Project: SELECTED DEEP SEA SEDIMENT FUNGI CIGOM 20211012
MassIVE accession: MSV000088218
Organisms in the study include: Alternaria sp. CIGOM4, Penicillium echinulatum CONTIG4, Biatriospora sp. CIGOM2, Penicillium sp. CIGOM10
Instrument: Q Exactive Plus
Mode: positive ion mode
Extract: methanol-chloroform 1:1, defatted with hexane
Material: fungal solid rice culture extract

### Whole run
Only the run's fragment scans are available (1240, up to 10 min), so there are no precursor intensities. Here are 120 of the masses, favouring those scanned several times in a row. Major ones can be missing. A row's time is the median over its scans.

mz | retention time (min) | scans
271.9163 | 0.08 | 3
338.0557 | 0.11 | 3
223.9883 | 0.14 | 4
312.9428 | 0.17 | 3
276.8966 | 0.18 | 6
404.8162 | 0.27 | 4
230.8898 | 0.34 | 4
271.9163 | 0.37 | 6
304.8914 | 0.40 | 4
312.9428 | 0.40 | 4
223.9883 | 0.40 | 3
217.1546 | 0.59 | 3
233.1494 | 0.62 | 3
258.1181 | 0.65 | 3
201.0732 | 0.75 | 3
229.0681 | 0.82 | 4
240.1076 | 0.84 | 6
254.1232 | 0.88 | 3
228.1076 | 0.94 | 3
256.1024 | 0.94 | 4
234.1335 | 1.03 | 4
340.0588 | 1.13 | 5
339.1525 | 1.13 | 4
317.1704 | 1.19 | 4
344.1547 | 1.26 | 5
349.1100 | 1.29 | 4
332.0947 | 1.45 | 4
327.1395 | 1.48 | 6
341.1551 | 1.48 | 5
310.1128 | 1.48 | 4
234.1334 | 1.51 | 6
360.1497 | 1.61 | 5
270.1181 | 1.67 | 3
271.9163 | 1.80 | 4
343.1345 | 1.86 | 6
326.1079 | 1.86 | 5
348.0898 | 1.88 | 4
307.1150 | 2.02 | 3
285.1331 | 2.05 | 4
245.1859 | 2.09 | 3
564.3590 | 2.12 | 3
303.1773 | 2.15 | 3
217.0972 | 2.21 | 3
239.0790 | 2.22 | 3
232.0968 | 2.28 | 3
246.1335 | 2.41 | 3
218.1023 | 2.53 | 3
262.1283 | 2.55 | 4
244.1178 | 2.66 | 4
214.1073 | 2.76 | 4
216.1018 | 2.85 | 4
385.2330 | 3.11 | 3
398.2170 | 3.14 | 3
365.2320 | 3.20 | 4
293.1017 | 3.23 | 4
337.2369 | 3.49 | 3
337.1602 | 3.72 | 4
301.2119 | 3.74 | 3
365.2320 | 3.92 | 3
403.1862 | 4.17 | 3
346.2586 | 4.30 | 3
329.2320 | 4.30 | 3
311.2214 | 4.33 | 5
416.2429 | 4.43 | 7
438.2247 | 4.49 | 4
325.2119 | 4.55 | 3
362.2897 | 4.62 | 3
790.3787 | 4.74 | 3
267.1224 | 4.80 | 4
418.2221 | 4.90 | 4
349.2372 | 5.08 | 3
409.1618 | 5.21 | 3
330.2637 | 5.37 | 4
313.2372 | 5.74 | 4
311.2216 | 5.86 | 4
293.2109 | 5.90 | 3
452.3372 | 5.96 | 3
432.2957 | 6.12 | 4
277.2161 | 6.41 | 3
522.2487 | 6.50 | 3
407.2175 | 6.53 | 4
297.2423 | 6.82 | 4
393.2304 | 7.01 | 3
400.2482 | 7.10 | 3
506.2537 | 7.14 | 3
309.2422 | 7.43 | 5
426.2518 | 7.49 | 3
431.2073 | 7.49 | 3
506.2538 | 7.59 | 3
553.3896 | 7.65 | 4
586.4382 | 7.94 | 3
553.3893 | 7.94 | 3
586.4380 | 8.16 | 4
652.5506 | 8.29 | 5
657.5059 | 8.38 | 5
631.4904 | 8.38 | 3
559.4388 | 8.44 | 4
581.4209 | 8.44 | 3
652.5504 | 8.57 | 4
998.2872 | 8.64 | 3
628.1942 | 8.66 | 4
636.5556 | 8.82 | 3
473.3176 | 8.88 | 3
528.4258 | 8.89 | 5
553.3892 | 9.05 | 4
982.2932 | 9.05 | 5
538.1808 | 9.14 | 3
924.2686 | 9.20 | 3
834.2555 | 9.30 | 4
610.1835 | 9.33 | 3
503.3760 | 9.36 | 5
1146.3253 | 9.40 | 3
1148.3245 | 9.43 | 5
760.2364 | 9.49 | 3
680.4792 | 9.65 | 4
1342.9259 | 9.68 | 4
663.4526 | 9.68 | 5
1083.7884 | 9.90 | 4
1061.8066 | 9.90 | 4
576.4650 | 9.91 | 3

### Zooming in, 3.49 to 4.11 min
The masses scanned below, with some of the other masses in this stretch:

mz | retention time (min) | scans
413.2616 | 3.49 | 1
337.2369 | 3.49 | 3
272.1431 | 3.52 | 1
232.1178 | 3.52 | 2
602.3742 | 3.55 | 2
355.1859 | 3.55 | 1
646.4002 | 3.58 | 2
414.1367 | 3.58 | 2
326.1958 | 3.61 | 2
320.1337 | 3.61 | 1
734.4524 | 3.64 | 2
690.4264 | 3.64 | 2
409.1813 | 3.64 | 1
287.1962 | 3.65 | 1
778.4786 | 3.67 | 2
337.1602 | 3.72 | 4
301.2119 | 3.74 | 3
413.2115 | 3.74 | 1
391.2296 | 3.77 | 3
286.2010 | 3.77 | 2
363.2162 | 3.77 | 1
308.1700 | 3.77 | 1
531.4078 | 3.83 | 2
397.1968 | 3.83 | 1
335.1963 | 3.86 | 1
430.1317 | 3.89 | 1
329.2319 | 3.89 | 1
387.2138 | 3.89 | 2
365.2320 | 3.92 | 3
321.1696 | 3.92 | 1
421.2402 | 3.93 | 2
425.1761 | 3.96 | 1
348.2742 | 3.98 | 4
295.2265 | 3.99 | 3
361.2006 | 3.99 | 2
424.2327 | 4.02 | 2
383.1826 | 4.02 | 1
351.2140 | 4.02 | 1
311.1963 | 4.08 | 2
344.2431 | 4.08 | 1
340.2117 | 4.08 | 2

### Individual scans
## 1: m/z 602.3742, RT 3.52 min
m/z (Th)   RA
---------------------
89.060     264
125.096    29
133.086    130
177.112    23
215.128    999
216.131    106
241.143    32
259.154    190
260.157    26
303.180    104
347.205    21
Ion C27H56NO13+, likely [M+NH4]+ of C27H52O13; structure open. (p = 0.98).
Fragment ions:
  259.154 C13H23O5+
  215.128 C11H19O4+
  133.086 C6H13O3+
  89.060 C4H9O2+
Chance of each structure for C27H52O13 [M+NH4]+:
  O=C(O)CCCCCCCC(=O)OCCOCCOCCOCCOCCOCCOCCOCCOCCO (in silico): 15%
  O=C(CCCCCCCC(=O)OCCOCCOCCOCCOCCO)OCCOCCOCCOCCO (in silico): 7%
  not listed: 78%

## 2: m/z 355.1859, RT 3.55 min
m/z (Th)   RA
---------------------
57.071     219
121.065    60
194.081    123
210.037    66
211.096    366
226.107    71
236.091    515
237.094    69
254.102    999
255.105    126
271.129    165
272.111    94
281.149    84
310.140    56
Tentative composition C17H27N2O6+. (p = 0.56).
Fragment ions:
  281.149 C14H21N2O4+ (C3H6O2 lost)
  271.129 C12H19N2O5+ (C5H8O lost)
  236.091 C12H14NO4+
  211.096 C11H15O4+
  194.081 C10H12NO3+
  121.065 C8H9O+
  57.071 C4H9+

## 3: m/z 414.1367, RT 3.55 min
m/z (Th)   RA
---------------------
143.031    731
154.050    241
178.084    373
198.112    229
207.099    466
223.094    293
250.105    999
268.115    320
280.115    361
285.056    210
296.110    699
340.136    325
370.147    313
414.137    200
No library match. Formula: undetermined. Losses from the precursor: C2H2O3 to 340.136.

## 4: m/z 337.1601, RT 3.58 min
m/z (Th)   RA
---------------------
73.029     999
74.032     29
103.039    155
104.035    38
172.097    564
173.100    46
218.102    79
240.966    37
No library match. Formula: undetermined. Small ions: 103.039 C4H7O3+, 73.029 C3H5O2+.

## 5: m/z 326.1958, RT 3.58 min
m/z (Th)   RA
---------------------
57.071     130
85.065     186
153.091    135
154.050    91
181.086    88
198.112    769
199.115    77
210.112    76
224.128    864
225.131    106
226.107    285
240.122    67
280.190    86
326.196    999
Ion C17H28NO5+, likely [M+H]+ of C17H27NO5; structure open. (p = 0.87).
Fragment ions:
  326.196 C17H28NO5+ precursor
  226.107 C11H16NO4+
  224.128 C12H18NO3+
  198.112 C10H16NO3+
  181.086 C10H13O3+
  154.050 C7H8NO3+
  153.091 C9H13O2+
  85.065 C5H9O+
  57.071 C4H9+

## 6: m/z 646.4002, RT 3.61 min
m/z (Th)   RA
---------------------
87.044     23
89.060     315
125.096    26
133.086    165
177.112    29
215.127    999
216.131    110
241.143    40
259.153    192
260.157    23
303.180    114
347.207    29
Ion C29H60NO14+, likely [M+NH4]+ of C29H56O14; structure open. (p = 0.98).
Fragment ions:
  303.180 C15H27O6+
  215.127 C11H19O4+
  133.086 C6H13O3+
  89.060 C4H9O2+
Chance of each structure for C29H56O14 [M+NH4]+:
  O=C(O)CCCCCCCC(=O)OCCOCCOCCOCCOCCOCCOCCOCCOCCOCCO (in silico): 16%
  not listed: 84%

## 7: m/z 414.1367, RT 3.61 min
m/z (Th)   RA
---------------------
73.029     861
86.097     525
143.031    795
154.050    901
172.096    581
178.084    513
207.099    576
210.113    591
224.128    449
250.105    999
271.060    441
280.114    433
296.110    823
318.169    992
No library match. Formula: undetermined. Small ions: 154.050 C7H8NO3+, 86.097 C5H12N+, 73.029 C3H5O2+.

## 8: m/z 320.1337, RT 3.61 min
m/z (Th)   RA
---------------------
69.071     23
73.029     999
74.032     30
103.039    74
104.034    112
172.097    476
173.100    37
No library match. Formula: undetermined. Small ions: 104.034 C3H6NO3+, 103.039 C4H7O3+, 73.029 C3H5O2+.

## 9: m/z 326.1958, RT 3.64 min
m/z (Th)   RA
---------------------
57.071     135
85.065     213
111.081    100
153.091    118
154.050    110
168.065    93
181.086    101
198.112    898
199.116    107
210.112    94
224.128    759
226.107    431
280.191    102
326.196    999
Ion C17H28NO5+, likely [M+H]+ of C17H27NO5; structure open. (p = 0.87).
Fragment ions:
  326.196 C17H28NO5+ precursor
  280.191 C16H26NO3+ (CH2O2 lost)
  226.107 C11H16NO4+
  224.128 C12H18NO3+
  198.112 C10H16NO3+
  181.086 C10H13O3+
  168.065 C8H10NO3+
  154.050 C7H8NO3+
  153.091 C9H13O2+
  111.081 C7H11O+
  85.065 C5H9O+
  57.071 C4H9+

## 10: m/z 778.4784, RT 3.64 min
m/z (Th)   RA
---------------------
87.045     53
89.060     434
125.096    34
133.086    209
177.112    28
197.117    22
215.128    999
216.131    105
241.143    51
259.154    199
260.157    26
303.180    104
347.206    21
Ion C35H72NO17+, likely [M+NH4]+ of C35H68O17; structure open. (p = 0.98).
Fragment ions:
  303.180 C15H27O6+
  259.154 C13H23O5+
  241.143 C13H21O4+
  215.128 C11H19O4+
  133.086 C6H13O3+
  89.060 C4H9O2+
  87.045 C4H7O2+
Chance of each structure for C35H68O17 [M+NH4]+:
  O=C(O)CCCCCCCC(=O)OCCOCCOCCOCCOCCOCCOCCOCCOCCOCCOCCOCCOCCO (in silico): 22%
  not listed: 78%

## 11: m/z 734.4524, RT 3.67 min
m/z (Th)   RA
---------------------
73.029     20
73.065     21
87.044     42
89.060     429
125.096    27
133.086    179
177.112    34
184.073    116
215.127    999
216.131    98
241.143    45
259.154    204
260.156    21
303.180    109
Ion C33H68NO16+, likely [M+NH4]+ of C33H64O16; structure open. (p = 0.86).
Fragment ions:
  241.143 C13H21O4+
  215.127 C11H19O4+
  133.086 C6H13O3+
  89.060 C4H9O2+
  87.044 C4H7O2+

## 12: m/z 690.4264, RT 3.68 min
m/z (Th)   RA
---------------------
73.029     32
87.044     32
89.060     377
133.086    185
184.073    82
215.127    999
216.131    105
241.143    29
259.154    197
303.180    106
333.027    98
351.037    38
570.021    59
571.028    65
Ion C31H64NO15+, likely [M+NH4]+ of C31H60O15; structure open. (p = 0.95).
Fragment ions:
  259.154 C13H23O5+
  215.127 C11H19O4+
  133.086 C6H13O3+
  89.060 C4H9O2+
Chance of each structure for C31H60O15 [M+NH4]+:
  O=C(O)CCCCCCCC(=O)OCCOCCOCCOCCOCCOCCOCCOCCOCCOCCOCCO (in silico): 20%
  not listed: 80%

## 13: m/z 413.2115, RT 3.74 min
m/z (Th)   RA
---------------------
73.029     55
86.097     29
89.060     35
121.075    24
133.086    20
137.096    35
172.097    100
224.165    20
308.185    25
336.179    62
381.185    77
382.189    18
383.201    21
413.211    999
[M+Na]+ of C15H30N6O6, probably Hexa(methoxymethyl)melamine, COCN(COC)c1nc(N(COC)COC)nc(N(COC)COC)n1. This ion alone may not settle the call. (p = 0.85).
Fragment ions:
  413.211 C15H30N6NaO6+ precursor
  172.097 C8H14NO3+
  137.096 C9H13O+
  133.086 C6H13O3+
  121.075 C7H9N2+
  89.060 C4H9O2+
  86.097 C5H12N+
  73.029 C3H5O2+

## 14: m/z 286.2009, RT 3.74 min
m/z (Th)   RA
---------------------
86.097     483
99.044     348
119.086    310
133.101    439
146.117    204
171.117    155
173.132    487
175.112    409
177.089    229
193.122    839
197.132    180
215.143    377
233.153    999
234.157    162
Composition C15H28NO4+; not identified further. (p = 1.00).
Fragment ions:
  233.153 C15H21O2+ (2 H2O + NH3 lost)
  215.143 C15H19O+
  197.132 C15H17+
  193.122 C12H17O2+
  175.112 C12H15O+
  173.132 C13H17+
  171.117 C13H15+
  133.101 C10H13+
  119.086 C9H11+
  99.044 C5H7O2+

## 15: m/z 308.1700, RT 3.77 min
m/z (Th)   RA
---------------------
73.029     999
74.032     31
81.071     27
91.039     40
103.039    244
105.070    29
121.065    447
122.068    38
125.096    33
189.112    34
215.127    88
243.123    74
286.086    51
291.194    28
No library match. Formula: undetermined. Small ions: 103.039 C4H7O3+.

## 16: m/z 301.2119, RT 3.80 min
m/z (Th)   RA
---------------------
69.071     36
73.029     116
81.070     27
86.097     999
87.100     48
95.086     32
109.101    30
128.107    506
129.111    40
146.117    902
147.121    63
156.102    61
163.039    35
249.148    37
Ion C15H29N2O4+, likely [M+H]+ of C15H28N2O4; structure open. (p = 0.98). Likely class: Carboxylic acids and derivatives.
Fragment ions:
  156.102 C8H14NO2+
  146.117 C7H16NO2+
  128.107 C7H14NO+
  86.097 C5H12N+
  73.029 C3H5O2+

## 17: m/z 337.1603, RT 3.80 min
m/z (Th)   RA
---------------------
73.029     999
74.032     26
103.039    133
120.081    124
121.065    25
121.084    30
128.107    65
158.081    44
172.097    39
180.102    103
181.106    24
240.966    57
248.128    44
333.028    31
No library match. Formula: undetermined. Small ions: 128.107 C7H14NO+, 120.081 C8H10N+, 103.039 C4H7O3+.

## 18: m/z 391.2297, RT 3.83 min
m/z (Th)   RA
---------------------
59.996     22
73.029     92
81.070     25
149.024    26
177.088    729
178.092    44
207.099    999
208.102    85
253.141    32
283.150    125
Comes out with scan 13, and the two masses fit one molecule, C15H30N6O6, as [M+Na]+ there and [M+H]+ here. Best structure, with high confidence: Hexa(methoxymethyl)melamine, COCN(COC)c1nc(N(COC)COC)nc(N(COC)COC)n1 (C15H30N6O6, [M+H]+). (p = 0.90). Likely class: Organonitrogen compounds.
Fragment ions:
  73.029 C3H5O2+
Chance of each structure for C15H30N6O6 [M+H]+:
  Hexa(methoxymethyl)melamine, COCN(COC)c1nc(N(COC)COC)nc(N(COC)COC)n1: 90%
  not listed: 10%

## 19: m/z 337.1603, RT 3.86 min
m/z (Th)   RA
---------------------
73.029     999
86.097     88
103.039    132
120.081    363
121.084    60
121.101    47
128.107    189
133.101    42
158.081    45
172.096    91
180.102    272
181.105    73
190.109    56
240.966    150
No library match. Formula: undetermined. Small ions: 128.107 C7H14NO+, 120.081 C8H10N+, 103.039 C4H7O3+, 86.097 C5H12N+.

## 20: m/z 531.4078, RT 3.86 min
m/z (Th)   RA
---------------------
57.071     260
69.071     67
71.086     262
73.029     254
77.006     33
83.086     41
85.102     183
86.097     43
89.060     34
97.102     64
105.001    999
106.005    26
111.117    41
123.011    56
Likely CCCCCCCCCCCCOC(=O)CCSCCC(=O)OCCCCCCC(O)CCCCC or a close isomer (C30H58O5S, [M+H]+). (p = 0.86).
Fragment ions:
  123.011 C3H7O3S+
  111.117 C8H15+
  105.001 C3H5O2S+
  97.102 C7H13+
  85.102 C6H13+
  83.086 C6H11+
  73.029 C3H5O2+
  71.086 C5H11+
  69.071 C5H9+
  57.071 C4H9+

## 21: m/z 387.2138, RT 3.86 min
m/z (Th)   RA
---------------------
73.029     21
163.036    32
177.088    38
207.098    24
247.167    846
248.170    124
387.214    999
Ion C21H32NaO5+, likely [M+Na]+ of C21H32O5; structure open. (p = 0.98).
Fragment ions:
  387.214 C21H32NaO5+ precursor
  247.167 C14H24NaO2+
  177.088 C9H14NaO2+
Chance of each structure for C21H32O5 [M+Na]+:
  Talarolutin B, CC1CC(=O)C2=C(O1)OC1(C)CCC3C(C)(C)C(O)CC(O)C3(C)C1C2: 22%
  Tricycloalternarene 6a, CC(CCC(O)C(C)(C)O)C1=CCC2(C)OC3=C(CC12)C(=O)CCC3O: 11%
  Tricycloalternarene E, CC(CO)CCCC(C)C1=CCC2(C)OC3=C(CC12O)C(=O)C(O)CC3: 11%
  Tricycloalternarene 6b, CC(CCC(O)C(C)(C)O)C1=CCC2(C)OC3=C(CC12)C(=O)C(O)CC3: 8%
  not listed: 48%

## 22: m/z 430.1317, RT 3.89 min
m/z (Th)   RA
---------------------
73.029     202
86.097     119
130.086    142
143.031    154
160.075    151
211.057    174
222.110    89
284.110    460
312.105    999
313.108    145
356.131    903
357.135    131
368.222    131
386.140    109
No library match. Formula: undetermined. Small ions: 130.086 C6H12NO2+, 86.097 C5H12N+.

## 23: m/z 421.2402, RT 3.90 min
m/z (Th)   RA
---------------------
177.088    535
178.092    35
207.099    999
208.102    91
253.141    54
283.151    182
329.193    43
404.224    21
[M+H]+ of C16H32N6O7, probably COCOCN(COC)c1nc(N(COC)COC)nc(N(COC)COC)n1. (p = 0.76).
Fragment ions:
  283.151 C10H23N2O7+
  253.141 C9H21N2O6+
Chance of each structure for C16H32N6O7 [M+H]+:
  COCOCN(COC)c1nc(N(COC)COC)nc(N(COC)COC)n1: 76%
  not listed: 24%

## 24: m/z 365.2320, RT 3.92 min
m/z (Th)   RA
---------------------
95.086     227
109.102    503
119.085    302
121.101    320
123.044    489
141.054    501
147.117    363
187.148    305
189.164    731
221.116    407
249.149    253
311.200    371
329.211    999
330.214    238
Appears at about the same time as scan 21, and the two masses fit one molecule, C21H32O5, as [M+Na]+ there and [M+H]+ here. So this ion is probably C21H33O5+.
Fragment ions:
  249.149 C15H21O3+
  189.164 C14H21+
  187.148 C14H19+
  147.117 C11H15+
  141.054 C7H9O3+
  123.044 C7H7O2+
  121.101 C9H13+
  119.085 C9H11+
  109.102 C8H13+
  95.086 C7H11+

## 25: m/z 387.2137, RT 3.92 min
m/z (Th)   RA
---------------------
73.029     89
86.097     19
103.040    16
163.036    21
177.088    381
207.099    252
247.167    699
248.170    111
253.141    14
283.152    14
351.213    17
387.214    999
Ion C21H32NaO5+, likely [M+Na]+ of C21H32O5; structure open. This scan alone may not settle the call. (p = 0.91).
Fragment ions:
  387.214 C21H32NaO5+ precursor
  247.167 C14H24NaO2+
  177.088 C9H14NaO2+
  73.029 C3H5O2+
Chance of each structure for C21H32O5 [M+Na]+:
  Talarolutin B, CC1CC(=O)C2=C(O1)OC1(C)CCC3C(C)(C)C(O)CC(O)C3(C)C1C2: 19%
  Tricycloalternarene 6a, CC(CCC(O)C(C)(C)O)C1=CCC2(C)OC3=C(CC12)C(=O)CCC3O: 10%
  Tricycloalternarene E, CC(CO)CCCC(C)C1=CCC2(C)OC3=C(CC12O)C(=O)C(O)CC3: 9%
  Tricycloalternarene 6b, CC(CCC(O)C(C)(C)O)C1=CCC2(C)OC3=C(CC12)C(=O)C(O)CC3: 7%
  not listed: 55%

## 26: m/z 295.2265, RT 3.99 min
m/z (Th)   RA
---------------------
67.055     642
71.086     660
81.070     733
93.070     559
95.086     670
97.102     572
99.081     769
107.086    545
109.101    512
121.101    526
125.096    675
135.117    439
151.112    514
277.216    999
Composition C18H31O3+; not identified further. (p = 1.00).
Fragment ions:
  277.216 C18H29O2+ (H2O lost)
  151.112 C10H15O+
  135.117 C10H15+
  125.096 C8H13O+
  121.101 C9H13+
  109.101 C8H13+
  107.086 C8H11+
  99.081 C6H11O+
  97.102 C7H13+
  95.086 C7H11+
  93.070 C7H9+
  81.070 C6H9+
  71.086 C5H11+
  67.055 C5H7+

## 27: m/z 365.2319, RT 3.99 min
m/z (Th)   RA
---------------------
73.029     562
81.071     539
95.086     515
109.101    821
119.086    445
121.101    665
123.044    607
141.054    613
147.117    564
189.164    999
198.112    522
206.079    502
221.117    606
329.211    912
Comes out with scan 21, and together they fit one molecule, C21H32O5, as [M+Na]+ there and [M+H]+ here. The ion is then C21H33O5+.
Fragment ions:
  329.211 C21H29O3+ (2 H2O lost)
  221.117 C13H17O3+
  189.164 C14H21+
  147.117 C11H15+
  141.054 C7H9O3+
  123.044 C7H7O2+
  121.101 C9H13+
  119.086 C9H11+
  109.101 C8H13+
  95.086 C7H11+
  81.071 C6H9+
  73.029 C3H5O2+

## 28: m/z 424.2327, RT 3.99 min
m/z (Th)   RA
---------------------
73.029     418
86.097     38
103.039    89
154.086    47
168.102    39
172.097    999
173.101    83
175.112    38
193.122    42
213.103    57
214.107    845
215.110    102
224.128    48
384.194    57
Ion C22H34NO7+, likely [M+H]+ of C22H33NO7; structure open. (p = 0.76).
Fragment ions:
  214.107 C10H16NO4+
  193.122 C12H17O2+
  172.097 C8H14NO3+
  154.086 C8H12NO2+
  103.039 C4H7O3+
  73.029 C3H5O2+

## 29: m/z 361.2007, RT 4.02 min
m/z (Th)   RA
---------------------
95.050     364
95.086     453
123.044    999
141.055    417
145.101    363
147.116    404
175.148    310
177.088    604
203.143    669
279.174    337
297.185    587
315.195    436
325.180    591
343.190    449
Ion C21H29O5+, likely [M+H]+ of C21H28O5; structure open. (p = 0.88). Likely class: Prenol lipids.
Fragment ions:
  315.195 C20H27O3+ (CH2O2 lost)
  297.185 C20H25O2+ (CH2O2 + H2O lost)
  279.174 C20H23O+
  203.143 C14H19O+
  175.148 C13H19+
  147.116 C11H15+
  145.101 C11H13+
  141.055 C7H9O3+
  123.044 C7H7O2+
  95.086 C7H11+
  95.050 C6H7O+

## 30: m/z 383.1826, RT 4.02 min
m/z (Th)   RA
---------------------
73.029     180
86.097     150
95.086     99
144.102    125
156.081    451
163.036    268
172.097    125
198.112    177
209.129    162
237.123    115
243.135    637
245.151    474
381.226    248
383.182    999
Comes out with scan 29, and together they fit one molecule, C21H28O5, as [M+H]+ there and [M+Na]+ here. Going by this scan only: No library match. Formula: undetermined. Small ions: 172.097 C8H14NO3+, 144.102 C7H14NO2+, 95.086 C7H11+, 86.097 C5H12N+.

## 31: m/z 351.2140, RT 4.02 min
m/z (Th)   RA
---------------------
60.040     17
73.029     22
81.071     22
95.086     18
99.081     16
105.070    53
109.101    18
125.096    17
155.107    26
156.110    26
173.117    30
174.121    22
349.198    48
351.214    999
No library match. Formula: undetermined. Small ions: 173.117 C9H17O3+, 125.096 C8H13O+, 109.101 C8H13+, 105.070 C8H9+, 99.081 C6H11O+, 95.086 C7H11+, 73.029 C3H5O2+.

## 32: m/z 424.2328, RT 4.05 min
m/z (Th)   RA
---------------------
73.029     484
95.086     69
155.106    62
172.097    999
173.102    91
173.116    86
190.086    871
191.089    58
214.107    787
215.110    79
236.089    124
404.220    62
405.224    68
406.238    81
Ion C22H34NO7+, likely [M+H]+ of C22H33NO7; structure open. (p = 0.77).
Fragment ions:
  214.107 C10H16NO4+
  190.086 C11H12NO2+
  172.097 C8H14NO3+
  155.106 C9H15O2+
  95.086 C7H11+
  73.029 C3H5O2+

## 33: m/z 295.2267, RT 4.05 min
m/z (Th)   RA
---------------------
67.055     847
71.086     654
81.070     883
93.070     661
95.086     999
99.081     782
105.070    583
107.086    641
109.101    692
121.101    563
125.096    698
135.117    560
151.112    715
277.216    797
Composition C18H31O3+; not identified further. (p = 1.00).
Fragment ions:
  277.216 C18H29O2+ (H2O lost)
  151.112 C10H15O+
  135.117 C10H15+
  125.096 C8H13O+
  121.101 C9H13+
  109.101 C8H13+
  107.086 C8H11+
  105.070 C8H9+
  99.081 C6H11O+
  95.086 C7H11+
  93.070 C7H9+
  81.070 C6H9+
  71.086 C5H11+
  67.055 C5H7+

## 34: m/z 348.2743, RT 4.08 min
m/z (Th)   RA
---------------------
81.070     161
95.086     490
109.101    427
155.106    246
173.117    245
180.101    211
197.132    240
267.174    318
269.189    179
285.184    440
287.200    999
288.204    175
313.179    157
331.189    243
Tentative composition C18H38NO5+.

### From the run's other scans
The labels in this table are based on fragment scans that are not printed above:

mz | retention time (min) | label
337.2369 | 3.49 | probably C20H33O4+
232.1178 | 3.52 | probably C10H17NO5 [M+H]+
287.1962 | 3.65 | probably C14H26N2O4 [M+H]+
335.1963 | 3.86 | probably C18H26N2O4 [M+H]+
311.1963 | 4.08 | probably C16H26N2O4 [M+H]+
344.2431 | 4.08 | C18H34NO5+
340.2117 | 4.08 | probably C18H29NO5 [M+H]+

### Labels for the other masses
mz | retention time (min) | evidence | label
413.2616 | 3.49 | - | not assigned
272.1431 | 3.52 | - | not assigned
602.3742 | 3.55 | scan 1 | probably C27H52O13 [M+NH4]+, in a PEG-type series, so probably a contaminant
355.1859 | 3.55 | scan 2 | tentatively C17H27N2O6+
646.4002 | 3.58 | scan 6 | probably C29H56O14 [M+NH4]+, in a PEG-type series, so probably a contaminant
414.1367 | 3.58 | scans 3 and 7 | not assigned
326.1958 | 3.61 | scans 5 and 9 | probably C17H27NO5 [M+H]+
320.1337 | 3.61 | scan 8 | not assigned
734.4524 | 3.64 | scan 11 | probably C33H64O16 [M+NH4]+, in a PEG-type series, so probably a contaminant
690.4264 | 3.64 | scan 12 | probably C31H60O15 [M+NH4]+, in a PEG-type series, so probably a contaminant
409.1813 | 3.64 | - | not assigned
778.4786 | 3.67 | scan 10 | probably C35H68O17 [M+NH4]+, in a PEG-type series, so probably a contaminant
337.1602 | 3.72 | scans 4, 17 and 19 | not assigned
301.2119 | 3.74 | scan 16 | probably C15H28N2O4 [M+H]+
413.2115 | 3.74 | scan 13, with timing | probably [M+Na]+ of the molecule that gives 391.2296 (Hexa(methoxymethyl)melamine), usually a lab contaminant
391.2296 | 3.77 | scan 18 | Hexa(methoxymethyl)melamine, C15H30N6O6 [M+H]+, usually a lab contaminant
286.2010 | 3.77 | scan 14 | C15H28NO4+
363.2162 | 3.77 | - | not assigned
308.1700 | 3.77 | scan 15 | not assigned
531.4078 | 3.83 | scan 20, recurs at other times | likely CCCCCCCCCCCCOC(=O)CCSCCC(=O)OCCCCCCC(O)CCCCC or an isomer, C30H58O5S [M+H]+, usually a lab contaminant (perhaps background, or a peak's tail)
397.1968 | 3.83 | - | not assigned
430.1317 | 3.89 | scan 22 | not assigned
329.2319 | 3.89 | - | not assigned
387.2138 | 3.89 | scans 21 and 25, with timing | probably [M+Na]+ of the molecule that gives 365.2320 (C21H32O5)
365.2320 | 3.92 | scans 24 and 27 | probably C21H32O5 [M+H]+
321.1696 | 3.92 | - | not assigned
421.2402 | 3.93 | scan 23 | likely COCOCN(COC)c1nc(N(COC)COC)nc(N(COC)COC)n1, C16H32N6O7 [M+H]+, usually a lab contaminant
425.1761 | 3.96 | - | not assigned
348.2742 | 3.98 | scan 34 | tentatively C18H38NO5+
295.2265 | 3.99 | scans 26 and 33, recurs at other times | C18H31O3+ (perhaps background, or a peak's tail)
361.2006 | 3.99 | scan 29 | probably C21H28O5 [M+H]+
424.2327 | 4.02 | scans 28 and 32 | probably C22H33NO7 [M+H]+
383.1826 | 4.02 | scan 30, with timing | probably [M+Na]+ of the molecule that gives 361.2006 (C21H28O5)
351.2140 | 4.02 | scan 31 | not assigned

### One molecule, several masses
- At 3.77 min, 2 masses probably come from one molecule, Hexa(methoxymethyl)melamine (C15H30N6O6), usually a lab contaminant: 391.2296 [M+H]+ and 413.2115 [M+Na]+.
- At 3.92 min, 2 masses probably come from one molecule, C21H32O5: 365.2320 [M+H]+ and 387.2138 [M+Na]+.
- At 3.99 min, 2 masses probably come from one molecule, C21H28O5: 361.2006 [M+H]+ and 383.1826 [M+Na]+.